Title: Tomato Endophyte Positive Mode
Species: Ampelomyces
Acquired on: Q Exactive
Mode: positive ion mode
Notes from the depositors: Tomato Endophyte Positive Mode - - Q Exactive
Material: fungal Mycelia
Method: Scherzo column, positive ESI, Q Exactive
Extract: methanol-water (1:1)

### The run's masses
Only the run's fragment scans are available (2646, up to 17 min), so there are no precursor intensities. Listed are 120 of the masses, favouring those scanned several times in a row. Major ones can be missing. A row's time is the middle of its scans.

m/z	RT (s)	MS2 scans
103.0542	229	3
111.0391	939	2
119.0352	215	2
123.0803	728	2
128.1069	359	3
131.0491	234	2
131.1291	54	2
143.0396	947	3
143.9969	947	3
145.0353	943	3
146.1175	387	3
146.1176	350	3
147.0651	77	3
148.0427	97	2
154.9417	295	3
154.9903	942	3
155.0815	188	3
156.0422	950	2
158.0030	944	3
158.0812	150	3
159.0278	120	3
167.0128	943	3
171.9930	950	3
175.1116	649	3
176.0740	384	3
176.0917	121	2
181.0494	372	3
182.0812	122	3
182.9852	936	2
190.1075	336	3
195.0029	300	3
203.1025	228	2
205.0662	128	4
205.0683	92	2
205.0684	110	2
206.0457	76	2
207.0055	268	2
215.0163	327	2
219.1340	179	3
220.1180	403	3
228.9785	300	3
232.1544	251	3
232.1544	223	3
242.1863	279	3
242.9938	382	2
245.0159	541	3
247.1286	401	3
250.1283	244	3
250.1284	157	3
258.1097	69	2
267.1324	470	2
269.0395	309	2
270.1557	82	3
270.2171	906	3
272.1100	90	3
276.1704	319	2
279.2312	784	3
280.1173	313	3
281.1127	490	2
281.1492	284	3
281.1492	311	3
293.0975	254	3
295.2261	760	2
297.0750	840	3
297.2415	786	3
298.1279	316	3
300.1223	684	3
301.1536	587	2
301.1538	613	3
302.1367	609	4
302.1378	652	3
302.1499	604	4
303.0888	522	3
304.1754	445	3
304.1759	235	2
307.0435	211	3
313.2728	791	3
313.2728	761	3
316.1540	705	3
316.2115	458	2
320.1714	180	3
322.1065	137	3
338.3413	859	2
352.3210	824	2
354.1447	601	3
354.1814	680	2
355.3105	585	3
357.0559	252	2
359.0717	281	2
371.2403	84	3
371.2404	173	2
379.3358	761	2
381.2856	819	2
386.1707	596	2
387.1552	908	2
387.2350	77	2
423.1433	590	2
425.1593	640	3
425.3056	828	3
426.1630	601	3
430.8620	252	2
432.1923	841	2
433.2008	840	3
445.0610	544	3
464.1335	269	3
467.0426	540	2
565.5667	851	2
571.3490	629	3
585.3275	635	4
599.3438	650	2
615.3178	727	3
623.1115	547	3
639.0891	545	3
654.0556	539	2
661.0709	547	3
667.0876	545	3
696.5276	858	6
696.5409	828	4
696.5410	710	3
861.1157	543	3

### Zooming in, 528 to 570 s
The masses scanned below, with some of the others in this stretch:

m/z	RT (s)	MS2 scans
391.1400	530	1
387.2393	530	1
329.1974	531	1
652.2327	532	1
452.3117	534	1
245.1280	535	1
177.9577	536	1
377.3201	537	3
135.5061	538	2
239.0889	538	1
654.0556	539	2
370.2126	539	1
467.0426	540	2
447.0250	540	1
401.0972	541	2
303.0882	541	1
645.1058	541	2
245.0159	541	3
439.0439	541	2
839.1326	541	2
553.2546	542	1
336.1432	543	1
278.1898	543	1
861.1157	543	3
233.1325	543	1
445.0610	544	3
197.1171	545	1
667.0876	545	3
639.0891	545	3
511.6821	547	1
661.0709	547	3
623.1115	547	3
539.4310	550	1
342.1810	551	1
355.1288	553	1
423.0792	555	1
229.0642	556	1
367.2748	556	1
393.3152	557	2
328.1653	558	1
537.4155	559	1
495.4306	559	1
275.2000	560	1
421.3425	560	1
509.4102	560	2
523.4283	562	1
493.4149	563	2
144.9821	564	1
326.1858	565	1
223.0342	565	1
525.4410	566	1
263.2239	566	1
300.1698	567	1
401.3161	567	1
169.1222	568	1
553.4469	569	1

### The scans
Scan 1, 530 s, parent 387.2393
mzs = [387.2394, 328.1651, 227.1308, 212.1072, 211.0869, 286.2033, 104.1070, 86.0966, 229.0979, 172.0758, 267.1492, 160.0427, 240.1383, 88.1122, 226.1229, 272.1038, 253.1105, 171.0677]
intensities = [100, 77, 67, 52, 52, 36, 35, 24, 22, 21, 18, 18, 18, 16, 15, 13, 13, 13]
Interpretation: Losses from the precursor: C3H9N to 328.1651. By mass alone: 104.1070 C5H14NO+, 88.1122 C5H14N+, 86.0966 C5H12N+. Formula candidates: C21H31N4O3+, score 0.16. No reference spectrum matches.

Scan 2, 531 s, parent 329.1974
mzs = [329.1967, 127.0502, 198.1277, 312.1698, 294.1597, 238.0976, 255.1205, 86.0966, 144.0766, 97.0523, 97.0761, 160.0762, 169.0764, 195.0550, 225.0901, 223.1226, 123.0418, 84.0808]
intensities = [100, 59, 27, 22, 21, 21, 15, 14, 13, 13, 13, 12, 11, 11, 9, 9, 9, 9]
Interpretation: Losses from the precursor: H2O + NH3 to 294.1597. Formula candidates: C18H25N4O2+, score 0.89. Top candidate: [M+H]+ of C18H24N4O2. Assuming C18H25N4O2+: fragment formulas: 312.1698 C18H22N3O2+, 294.1597 C18H20N3O+, 223.1226 C15H15N2+, 198.1277 C14H16N+, 169.0764 C11H9N2+, 160.0762 C10H10NO+, 144.0766 C5H10N3O2+, 127.0502 C5H7N2O2+, 97.0761 C5H9N2+, 86.0966 C5H12N+, 84.0808 C5H10N+. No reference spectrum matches.

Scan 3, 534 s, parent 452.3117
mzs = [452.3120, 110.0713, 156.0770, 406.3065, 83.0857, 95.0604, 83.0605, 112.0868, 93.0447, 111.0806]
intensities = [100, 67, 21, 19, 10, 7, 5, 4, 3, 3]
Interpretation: Level 3: related to FA 14:1 amide of histidine, with +C4H8O2 (+88.0524 Da). Ion C24H42N3O5+, neutral C24H41N3O5. Treat the relationship as a lead only.
Annotated peaks: 452.3120 precursor; 406.3065 C23H40N3O3+ loss of CH2O2; 156.0770 C6H10N3O2+; 110.0713 C5H8N3+; 95.0604 C5H7N2+; 93.0447 C5H5N2+; 83.0605 C4H7N2+

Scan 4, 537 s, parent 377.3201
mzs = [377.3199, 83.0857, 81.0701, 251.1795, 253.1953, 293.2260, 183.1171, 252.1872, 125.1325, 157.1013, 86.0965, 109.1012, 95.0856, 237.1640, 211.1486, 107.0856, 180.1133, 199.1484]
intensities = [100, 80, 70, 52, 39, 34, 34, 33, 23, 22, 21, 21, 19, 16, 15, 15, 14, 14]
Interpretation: By mass alone: 157.1013 C12H13+, 125.1325 C9H17+, 109.1012 C8H13+, 107.0856 C8H11+, 95.0856 C7H11+, 86.0965 C5H12N+, 83.0857 C6H11+, 81.0701 C6H9+. Formula: undetermined. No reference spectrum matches.

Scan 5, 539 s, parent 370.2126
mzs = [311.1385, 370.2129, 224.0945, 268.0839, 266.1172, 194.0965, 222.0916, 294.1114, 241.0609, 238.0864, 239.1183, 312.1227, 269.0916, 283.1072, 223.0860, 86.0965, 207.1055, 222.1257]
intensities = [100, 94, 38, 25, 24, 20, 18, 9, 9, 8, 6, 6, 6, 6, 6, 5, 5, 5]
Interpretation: Losses from the precursor: C3H9N to 311.1385. Formula candidates: C21H28N3O3+, score 0.69. Top candidate: [M+H]+ of C21H27N3O3. Assuming C21H28N3O3+: assigned ions: 311.1385 C18H19N2O3+, 283.1072 C16H15N2O3+, 269.0916 C15H13N2O3+, 266.1172 C17H16NO2+, 241.0609 C13H9N2O3+, 239.1183 C15H15N2O+, 238.0864 C15H12NO2+, 223.0860 C14H11N2O+, 222.0916 C15H12NO+, 194.0965 C14H12N+, 86.0965 C5H12N+. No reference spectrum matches.

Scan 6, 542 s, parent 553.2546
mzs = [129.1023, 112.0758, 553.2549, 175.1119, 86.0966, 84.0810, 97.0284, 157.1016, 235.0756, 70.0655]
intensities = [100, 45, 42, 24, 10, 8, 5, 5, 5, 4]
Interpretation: By mass alone: 129.1023 C6H13N2O+, 112.0758 C6H10NO+, 97.0284 C5H5O2+, 86.0966 C5H12N+, 84.0810 C5H10N+. Formula candidates: C30H37N2O8+, score 0.28. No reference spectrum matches.

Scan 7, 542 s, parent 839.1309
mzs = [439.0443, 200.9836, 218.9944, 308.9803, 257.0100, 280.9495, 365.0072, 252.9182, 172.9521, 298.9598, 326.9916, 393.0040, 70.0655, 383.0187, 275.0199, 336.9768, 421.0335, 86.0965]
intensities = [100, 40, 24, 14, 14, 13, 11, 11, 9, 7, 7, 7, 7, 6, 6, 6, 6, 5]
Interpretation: By mass alone: 86.0965 C5H12N+, 70.0655 C4H8N+. Formula: undetermined. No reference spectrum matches.

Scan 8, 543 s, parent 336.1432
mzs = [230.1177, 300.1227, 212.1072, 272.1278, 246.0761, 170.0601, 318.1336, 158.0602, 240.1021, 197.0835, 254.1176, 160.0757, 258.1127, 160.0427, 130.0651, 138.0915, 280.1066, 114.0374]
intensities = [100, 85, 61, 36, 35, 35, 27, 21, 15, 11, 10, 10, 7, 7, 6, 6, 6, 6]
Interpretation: Best ion formula, uncertain: C17H22NO6+.
Annotated peaks: 318.1336 C17H20NO5+ loss of H2O; 300.1227 C17H18NO4+ loss of 2 H2O; 272.1278 C16H18NO3+ loss of CH2O2 + H2O; 258.1127 C15H16NO3+ loss of C2H6O3; 254.1176 C16H16NO2+; 246.0761 C13H12NO4+ loss of C4H10O2; 240.1021 C15H14NO2+; 230.1177 C14H16NO2+ loss of C3H6O4; 212.1072 C14H14NO+ loss of C3H8O5; 197.0835 C13H11NO+•; 170.0601 C11H8NO+ loss of C6H14O5; 160.0757 C10H10NO+ loss of C7H12O5; 158.0602 C10H8NO+ loss of C7H14O5; 138.0915 C8H12NO+ loss of C9H10O5; 130.0651 C9H8N+

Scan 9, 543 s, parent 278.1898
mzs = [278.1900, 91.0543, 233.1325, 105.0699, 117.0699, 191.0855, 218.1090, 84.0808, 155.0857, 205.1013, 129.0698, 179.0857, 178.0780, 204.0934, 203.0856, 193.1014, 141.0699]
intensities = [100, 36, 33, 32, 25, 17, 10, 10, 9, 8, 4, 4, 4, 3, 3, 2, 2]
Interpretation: Level 2: Amitriptyline | C20H23N | [M+H]+ | CN(C)CCC=C1c2ccccc2CCc2ccccc21. (Benzenoids / Dibenzocycloheptenes).
Annotated peaks: 278.1900 precursor; 233.1325 C18H17+ loss of C2H7N; 218.1090 C17H14+•; 205.1013 C16H13+ from *C=C1c2ccccc2CCc2ccccc21; 193.1014 C15H13+ loss of C5H11N; 191.0855 C15H11+ loss of C5H13N; 179.0857 C14H11+ loss of C6H13N; 178.0780 C14H10+•; 155.0857 C12H11+ loss of C8H13N; 141.0699 C11H9+ loss of C9H15N; 129.0698 C10H9+ loss of C10H15N; 117.0699 C9H9+ loss of C11H15N; 105.0699 C8H9+ loss of C12H15N; 91.0543 C7H7+ benzyl/tropylium; 84.0808 C5H10N+ loss of C15H14

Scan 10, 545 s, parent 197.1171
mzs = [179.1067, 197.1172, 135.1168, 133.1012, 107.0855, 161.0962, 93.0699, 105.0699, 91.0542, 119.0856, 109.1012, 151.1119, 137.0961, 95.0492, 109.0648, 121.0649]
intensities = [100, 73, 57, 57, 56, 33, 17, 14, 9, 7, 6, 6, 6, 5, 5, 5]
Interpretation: C11H16O3, seen as [M+H]+. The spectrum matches Loliolide, C1=C2C(C)(C)CC(O)CC2(C)OC1=O (MSI level 2). (Organoheterocyclic compounds / Benzofurans).
Annotated peaks: 197.1172 precursor; 179.1067 C11H15O2+ loss of H2O; 161.0962 C11H13O+ loss of 2 H2O; 151.1119 C10H15O+ loss of CH2O2; 137.0961 C9H13O+ loss of C2H4O2; 135.1168 C10H15+ loss of CH2O3; 133.1012 C10H13+ loss of CH2O2 + H2O; 121.0649 C8H9O+ loss of C3H8O2; 119.0856 C9H11+ loss of C2H6O3; 109.1012 C8H13+ loss of C3H4O3; 109.0648 C7H9O+ loss of C4H8O2; 107.0855 C8H11+ loss of C3H6O3; 105.0699 C8H9+ loss of C3H8O3; 95.0492 C6H7O+ loss of C5H10O2; 93.0699 C7H9+ loss of C4H8O3; 91.0542 C7H7+ loss of C4H10O3

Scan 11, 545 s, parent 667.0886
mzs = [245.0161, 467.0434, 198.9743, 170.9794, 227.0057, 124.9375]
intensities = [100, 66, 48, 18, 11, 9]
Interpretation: Formula candidates: C26H23N2O19+, score 0.11. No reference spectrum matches.

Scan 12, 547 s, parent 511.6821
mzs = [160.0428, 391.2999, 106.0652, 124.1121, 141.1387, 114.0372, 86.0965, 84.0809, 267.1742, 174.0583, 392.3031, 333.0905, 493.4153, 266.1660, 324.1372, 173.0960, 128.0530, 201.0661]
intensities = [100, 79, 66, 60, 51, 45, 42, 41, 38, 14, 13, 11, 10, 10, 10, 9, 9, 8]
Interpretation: By mass alone: 141.1387 C8H17N2+, 124.1121 C8H14N+, 106.0652 C7H8N+, 86.0965 C5H12N+, 84.0809 C5H10N+. Formula: undetermined. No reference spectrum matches.

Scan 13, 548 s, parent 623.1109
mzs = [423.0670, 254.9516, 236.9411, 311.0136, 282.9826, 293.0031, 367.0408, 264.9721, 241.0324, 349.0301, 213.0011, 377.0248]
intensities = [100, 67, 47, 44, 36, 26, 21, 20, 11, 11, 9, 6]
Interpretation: Formula: undetermined. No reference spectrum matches.

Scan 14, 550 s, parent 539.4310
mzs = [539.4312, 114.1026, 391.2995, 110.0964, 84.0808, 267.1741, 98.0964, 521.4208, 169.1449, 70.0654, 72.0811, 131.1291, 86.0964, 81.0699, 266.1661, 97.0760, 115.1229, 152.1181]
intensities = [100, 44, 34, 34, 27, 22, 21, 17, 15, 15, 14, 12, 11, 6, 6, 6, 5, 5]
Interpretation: Best ion formula, uncertain: C33H55N4O2+.
Annotated peaks: 539.4312 precursor; 521.4208 C33H53N4O+ loss of H2O; 391.2995 C28H39O+ loss of C5H16N4O; 267.1741 C19H23O+; 266.1661 C17H20N3+; 169.1449 C8H17N4+; 152.1181 C8H14N3+; 131.1291 C5H15N4+; 115.1229 C6H15N2+; 114.1026 C5H12N3+; 110.0964 C7H12N+; 98.0964 C6H12N+; 97.0760 C5H9N2+; 86.0964 C5H12N+; 84.0808 C5H10N+; 81.0699 C6H9+; 72.0811 C4H10N+; 70.0654 C4H8N+

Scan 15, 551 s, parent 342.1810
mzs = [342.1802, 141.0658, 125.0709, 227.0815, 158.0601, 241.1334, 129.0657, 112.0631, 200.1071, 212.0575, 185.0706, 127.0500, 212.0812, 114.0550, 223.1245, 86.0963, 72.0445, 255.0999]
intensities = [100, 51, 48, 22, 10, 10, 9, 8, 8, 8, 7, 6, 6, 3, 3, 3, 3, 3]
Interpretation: Best ion formula, uncertain: C19H24N3O3+.
Annotated peaks: 342.1802 precursor; 241.1334 C15H17N2O+ loss of C4H7NO2; 227.0815 C13H11N2O2+ loss of C6H13NO; 212.0812 C12H10N3O+ loss of C7H14O2; 212.0575 C12H8N2O2+•; 200.1071 C13H14NO+ loss of C6H10N2O2; 185.0706 C11H9N2O+ loss of C8H15NO2; 158.0601 C10H8NO+ loss of C9H16N2O2; 141.0658 C6H9N2O2+; 129.0657 C5H9N2O2+; 127.0500 C5H7N2O2+; 125.0709 C6H9N2O+; 114.0550 C5H8NO2+; 86.0963 C5H12N+; 72.0445 C3H6NO+

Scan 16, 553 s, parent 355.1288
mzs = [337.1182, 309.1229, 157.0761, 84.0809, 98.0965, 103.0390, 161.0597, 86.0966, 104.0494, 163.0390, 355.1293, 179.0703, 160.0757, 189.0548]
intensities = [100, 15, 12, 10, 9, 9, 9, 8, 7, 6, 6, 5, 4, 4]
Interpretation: Ion C19H19N2O5+, likely [M+H]+ of C19H18N2O5; structure open.
Annotated peaks: 355.1293 precursor; 337.1182 C19H17N2O4+ loss of H2O; 309.1229 C18H17N2O3+ loss of CH2O2; 189.0548 C11H9O3+ loss of C8H10N2O2; 179.0703 C10H11O3+ loss of C9H8N2O2; 163.0390 C9H7O3+ loss of C10H12N2O2; 161.0597 C10H9O2+ loss of C9H10N2O3; 160.0757 C10H10NO+ loss of C9H9NO4; 157.0761 C10H9N2+ loss of C9H10O5; 104.0494 C7H6N+; 103.0390 C4H7O3+; 98.0965 C6H12N+; 86.0966 C5H12N+; 84.0809 C5H10N+

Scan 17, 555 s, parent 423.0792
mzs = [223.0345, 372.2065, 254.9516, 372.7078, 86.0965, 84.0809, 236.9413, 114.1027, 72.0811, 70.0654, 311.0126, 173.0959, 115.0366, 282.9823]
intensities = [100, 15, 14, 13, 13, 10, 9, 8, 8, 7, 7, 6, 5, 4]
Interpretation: By mass alone: 114.1027 C5H12N3+, 86.0965 C5H12N+, 84.0809 C5H10N+, 72.0811 C4H10N+, 70.0654 C4H8N+. Formula: undetermined. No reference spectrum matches.

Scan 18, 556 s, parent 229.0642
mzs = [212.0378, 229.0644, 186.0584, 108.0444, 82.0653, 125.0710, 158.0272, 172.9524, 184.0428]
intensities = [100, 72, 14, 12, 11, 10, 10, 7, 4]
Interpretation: The ion is C9H13N2O3S+. Class: Carboxylic acids and derivatives.
Annotated peaks: 229.0644 precursor; 212.0378 C9H10NO3S+ loss of NH3; 186.0584 C8H12NO2S+ loss of HNCO; 184.0428 C8H10NO2S+ loss of CH3NO; 158.0272 C6H8NO2S+ loss of C3H5NO; 125.0710 C6H9N2O+ loss of C3H4O2S; 108.0444 C6H6NO+ loss of C3H7NO2S; 82.0653 C5H8N+ loss of C4H5NO3S

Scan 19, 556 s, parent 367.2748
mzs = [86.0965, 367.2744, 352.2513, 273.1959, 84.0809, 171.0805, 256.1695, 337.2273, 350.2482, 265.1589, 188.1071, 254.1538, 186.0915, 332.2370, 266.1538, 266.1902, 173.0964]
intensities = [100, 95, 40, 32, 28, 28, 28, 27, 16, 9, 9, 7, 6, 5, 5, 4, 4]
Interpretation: Ion C24H35N2O+, likely [M+H]+ of C24H34N2O; structure open.
Annotated peaks: 367.2744 precursor; 352.2513 C23H32N2O+•; 350.2482 C24H32NO+ loss of NH3; 337.2273 C22H29N2O+ loss of C2H6; 332.2370 C24H30N+ loss of H2O + NH3; 273.1959 C17H25N2O+ loss of C7H10; 266.1902 C19H24N+ loss of C5H11NO; 266.1538 C18H20NO+ loss of C6H15N; 265.1589 C19H21O+ loss of C5H14N2; 256.1695 C17H22NO+ loss of C7H13N; 254.1538 C17H20NO+ loss of C7H15N; 188.1071 C12H14NO+ loss of C12H21N; 186.0915 C12H12NO+ loss of C12H23N; 173.0964 C12H13O+ loss of C12H22N2; 171.0805 C12H11O+ loss of C12H24N2; 86.0965 C5H12N+; 84.0809 C5H10N+

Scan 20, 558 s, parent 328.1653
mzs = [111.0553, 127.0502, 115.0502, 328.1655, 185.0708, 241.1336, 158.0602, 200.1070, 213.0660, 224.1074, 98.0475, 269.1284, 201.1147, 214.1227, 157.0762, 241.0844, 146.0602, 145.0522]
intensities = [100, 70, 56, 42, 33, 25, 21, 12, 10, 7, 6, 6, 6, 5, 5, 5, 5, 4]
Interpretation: Ion C18H22N3O3+, likely [M+H]+ of C18H21N3O3; structure open.
Annotated peaks: 328.1655 precursor; 269.1284 C16H17N2O2+ loss of C2H5NO; 241.1336 C15H17N2O+ loss of C3H5NO2; 224.1074 C15H14NO+ loss of C3H8N2O2; 214.1227 C14H16NO+ loss of C4H6N2O2; 213.0660 C12H9N2O2+ loss of C6H13NO; 200.1070 C13H14NO+ loss of C5H8N2O2; 185.0708 C11H9N2O+ loss of C7H13NO2; 158.0602 C10H8NO+ loss of C8H14N2O2; 157.0762 C10H9N2+ loss of C8H13NO3; 146.0602 C9H8NO+ loss of C9H14N2O2; 127.0502 C5H7N2O2+; 115.0502 C4H7N2O2+; 111.0553 C5H7N2O+

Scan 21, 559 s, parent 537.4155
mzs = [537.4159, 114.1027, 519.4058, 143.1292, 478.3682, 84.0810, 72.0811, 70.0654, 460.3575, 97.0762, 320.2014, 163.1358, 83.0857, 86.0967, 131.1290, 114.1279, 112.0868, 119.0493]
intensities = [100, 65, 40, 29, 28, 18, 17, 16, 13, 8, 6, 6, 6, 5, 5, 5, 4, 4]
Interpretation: C33H53N4O2+ fits the precursor's mass; [M+H]+ of C33H52N4O2. Structure not assigned.
Annotated peaks: 537.4159 precursor; 519.4058 C33H51N4O+ loss of H2O; 478.3682 C32H48NO2+ loss of CH5N3; 460.3575 C32H46NO+ loss of CH7N3O; 320.2014 C22H26NO+; 143.1292 C6H15N4+; 131.1290 C5H15N4+; 119.0493 C8H7O+; 114.1279 C7H16N+; 114.1027 C5H12N3+; 112.0868 C5H10N3+; 97.0762 C5H9N2+; 86.0967 C5H12N+; 84.0810 C5H10N+; 83.0857 C6H11+; 72.0811 C4H10N+; 70.0654 C4H8N+

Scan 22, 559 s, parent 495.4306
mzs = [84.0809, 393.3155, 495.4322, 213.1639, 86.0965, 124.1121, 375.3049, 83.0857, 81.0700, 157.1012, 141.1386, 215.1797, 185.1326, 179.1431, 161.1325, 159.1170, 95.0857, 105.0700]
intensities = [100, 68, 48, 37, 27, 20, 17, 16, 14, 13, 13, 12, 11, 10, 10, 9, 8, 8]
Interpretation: Best ion formula, uncertain: C33H55N2O+.
Annotated peaks: 495.4322 precursor; 393.3155 C28H41O+ loss of C5H14N2; 215.1797 C16H23+; 213.1639 C16H21+; 185.1326 C14H17+; 179.1431 C12H19O+; 161.1325 C12H17+; 159.1170 C12H15+; 157.1012 C12H13+; 141.1386 C8H17N2+; 124.1121 C8H14N+; 105.0700 C8H9+; 95.0857 C7H11+; 86.0965 C5H12N+; 84.0809 C5H10N+; 83.0857 C6H11+; 81.0700 C6H9+

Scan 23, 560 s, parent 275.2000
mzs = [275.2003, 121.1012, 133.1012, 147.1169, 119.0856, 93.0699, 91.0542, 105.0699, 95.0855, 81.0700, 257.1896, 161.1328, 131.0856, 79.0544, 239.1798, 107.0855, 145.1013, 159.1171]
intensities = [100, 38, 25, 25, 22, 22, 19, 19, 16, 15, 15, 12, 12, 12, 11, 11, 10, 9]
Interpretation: The ion is best explained as C18H27O2+.
Annotated peaks: 275.2003 precursor; 257.1896 C18H25O+ loss of H2O; 239.1798 C18H23+ loss of 2 H2O; 161.1328 C12H17+ loss of C6H10O2; 159.1171 C12H15+ loss of C6H12O2; 147.1169 C11H15+ loss of C7H12O2; 145.1013 C11H13+ loss of C7H14O2; 133.1012 C10H13+ loss of C8H14O2; 131.0856 C10H11+ loss of C8H16O2; 121.1012 C9H13+ loss of C9H14O2; 119.0856 C9H11+ loss of C9H16O2; 107.0855 C8H11+ loss of C10H16O2; 105.0699 C8H9+ loss of C10H18O2; 95.0855 C7H11+ loss of C11H16O2; 93.0699 C7H9+ loss of C11H18O2; 91.0542 C7H7+ loss of C11H20O2; 81.0700 C6H9+ loss of C12H18O2; 79.0544 C6H7+ loss of C12H20O2

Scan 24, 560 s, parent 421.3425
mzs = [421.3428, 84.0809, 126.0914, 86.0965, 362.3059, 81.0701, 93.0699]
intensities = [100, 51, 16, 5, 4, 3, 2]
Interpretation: The ion is C25H45N2O3+.
Annotated peaks: 421.3428 precursor; 362.3059 C23H40NO2+ loss of C2H5NO; 126.0914 C7H12NO+; 93.0699 C7H9+; 86.0965 C5H12N+; 84.0809 C5H10N+; 81.0701 C6H9+

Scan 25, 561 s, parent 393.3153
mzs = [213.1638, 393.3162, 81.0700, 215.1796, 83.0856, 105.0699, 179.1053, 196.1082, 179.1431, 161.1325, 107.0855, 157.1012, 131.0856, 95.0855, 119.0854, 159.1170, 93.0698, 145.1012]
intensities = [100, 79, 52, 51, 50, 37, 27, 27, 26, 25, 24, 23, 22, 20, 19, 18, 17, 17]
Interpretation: Formula only (level 4): ion C28H41O+; adduct uncertain.
Annotated peaks: 393.3162 precursor; 215.1796 C16H23+ loss of C12H18O; 213.1638 C16H21+ loss of C12H20O; 179.1431 C12H19O+; 161.1325 C12H17+; 159.1170 C12H15+; 157.1012 C12H13+; 145.1012 C11H13+; 131.0856 C10H11+; 119.0854 C9H11+; 107.0855 C8H11+; 105.0699 C8H9+; 95.0855 C7H11+; 93.0698 C7H9+; 83.0856 C6H11+; 81.0700 C6H9+

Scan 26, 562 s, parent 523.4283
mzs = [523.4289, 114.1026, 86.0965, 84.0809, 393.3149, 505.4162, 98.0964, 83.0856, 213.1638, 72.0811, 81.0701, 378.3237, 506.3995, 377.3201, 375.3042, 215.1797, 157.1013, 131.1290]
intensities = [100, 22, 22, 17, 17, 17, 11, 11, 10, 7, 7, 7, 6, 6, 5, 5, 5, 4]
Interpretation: By mass alone: 157.1013 C12H13+, 131.1290 C5H15N4+, 114.1026 C5H12N3+, 98.0964 C6H12N+, 86.0965 C5H12N+, 84.0809 C5H10N+, 83.0856 C6H11+, 81.0701 C6H9+, 72.0811 C4H10N+. Formula: undetermined. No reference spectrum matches.

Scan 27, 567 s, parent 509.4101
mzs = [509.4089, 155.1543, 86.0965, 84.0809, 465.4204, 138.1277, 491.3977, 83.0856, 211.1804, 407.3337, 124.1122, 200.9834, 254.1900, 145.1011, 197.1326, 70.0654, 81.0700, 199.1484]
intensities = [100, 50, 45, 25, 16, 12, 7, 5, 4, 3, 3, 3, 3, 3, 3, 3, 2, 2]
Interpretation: The ion is C33H53N2O2+.
Annotated peaks: 509.4089 precursor; 491.3977 C33H51N2O+ loss of H2O; 465.4204 C32H53N2+ loss of CO2; 254.1900 C18H24N+; 211.1804 C12H23N2O+; 199.1484 C15H19+; 197.1326 C15H17+; 155.1543 C9H19N2+; 145.1011 C11H13+; 138.1277 C9H16N+; 124.1122 C8H14N+; 86.0965 C5H12N+; 84.0809 C5H10N+; 83.0856 C6H11+; 81.0700 C6H9+; 70.0654 C4H8N+

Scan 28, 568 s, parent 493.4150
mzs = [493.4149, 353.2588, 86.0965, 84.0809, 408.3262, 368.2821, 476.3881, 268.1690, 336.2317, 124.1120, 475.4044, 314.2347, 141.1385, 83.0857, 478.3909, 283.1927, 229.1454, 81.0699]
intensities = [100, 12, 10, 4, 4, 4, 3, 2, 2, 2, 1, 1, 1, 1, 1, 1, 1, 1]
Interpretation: Ion C33H53N2O+, likely [M+H]+ of C33H52N2O; structure open.
Annotated peaks: 493.4149 precursor; 476.3881 C33H50NO+ loss of NH3; 475.4044 C33H51N2+ loss of H2O; 408.3262 C28H42NO+ loss of C5H11N; 368.2821 C24H36N2O+•; 353.2588 C23H33N2O+ loss of C10H20; 336.2317 C23H30NO+ loss of C10H23N; 314.2347 C20H30N2O+•; 268.1690 C18H22NO+; 141.1385 C8H17N2+; 124.1120 C8H14N+; 86.0965 C5H12N+; 84.0809 C5H10N+; 83.0857 C6H11+; 81.0699 C6H9+

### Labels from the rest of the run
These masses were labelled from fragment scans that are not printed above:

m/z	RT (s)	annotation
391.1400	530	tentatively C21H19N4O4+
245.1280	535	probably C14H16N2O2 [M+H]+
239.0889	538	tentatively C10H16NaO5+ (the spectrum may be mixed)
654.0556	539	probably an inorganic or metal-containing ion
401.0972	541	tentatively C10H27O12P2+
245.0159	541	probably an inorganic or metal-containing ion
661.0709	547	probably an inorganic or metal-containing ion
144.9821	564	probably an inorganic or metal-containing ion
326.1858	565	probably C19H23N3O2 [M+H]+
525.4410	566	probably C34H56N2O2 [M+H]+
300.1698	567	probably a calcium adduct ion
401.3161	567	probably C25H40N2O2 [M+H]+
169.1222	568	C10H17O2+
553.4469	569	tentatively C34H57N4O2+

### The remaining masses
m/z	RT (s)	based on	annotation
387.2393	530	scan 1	unassigned
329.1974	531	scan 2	unassigned
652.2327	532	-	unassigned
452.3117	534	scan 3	C24H42N3O5+
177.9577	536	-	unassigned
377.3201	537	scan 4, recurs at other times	unassigned (perhaps background, or a peak's tail)
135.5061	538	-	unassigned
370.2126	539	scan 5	unassigned
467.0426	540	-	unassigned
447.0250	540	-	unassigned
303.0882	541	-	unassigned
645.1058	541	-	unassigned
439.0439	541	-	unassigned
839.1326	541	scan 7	unassigned
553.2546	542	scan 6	unassigned
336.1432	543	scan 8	tentatively C17H22NO6+
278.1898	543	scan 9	putatively Amitriptyline, C20H23N [M+H]+
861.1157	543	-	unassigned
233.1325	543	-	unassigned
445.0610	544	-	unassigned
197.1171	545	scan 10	putatively Loliolide, C11H16O3 [M+H]+
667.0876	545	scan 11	unassigned
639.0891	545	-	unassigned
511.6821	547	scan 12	unassigned
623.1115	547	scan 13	unassigned
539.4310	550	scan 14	tentatively C33H55N4O2+
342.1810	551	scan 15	tentatively C19H24N3O3+
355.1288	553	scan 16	probably C19H18N2O5 [M+H]+
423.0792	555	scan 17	unassigned
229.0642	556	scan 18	C9H13N2O3S+
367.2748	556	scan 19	probably C24H34N2O [M+H]+
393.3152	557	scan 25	C28H41O+
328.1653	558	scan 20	probably C18H21N3O3 [M+H]+
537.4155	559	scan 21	probably C33H52N4O2 [M+H]+
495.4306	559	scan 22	tentatively C33H55N2O+
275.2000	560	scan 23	C18H27O2+
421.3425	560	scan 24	C25H45N2O3+
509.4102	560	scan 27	C33H53N2O2+
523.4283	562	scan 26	unassigned
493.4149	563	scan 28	probably C33H52N2O [M+H]+
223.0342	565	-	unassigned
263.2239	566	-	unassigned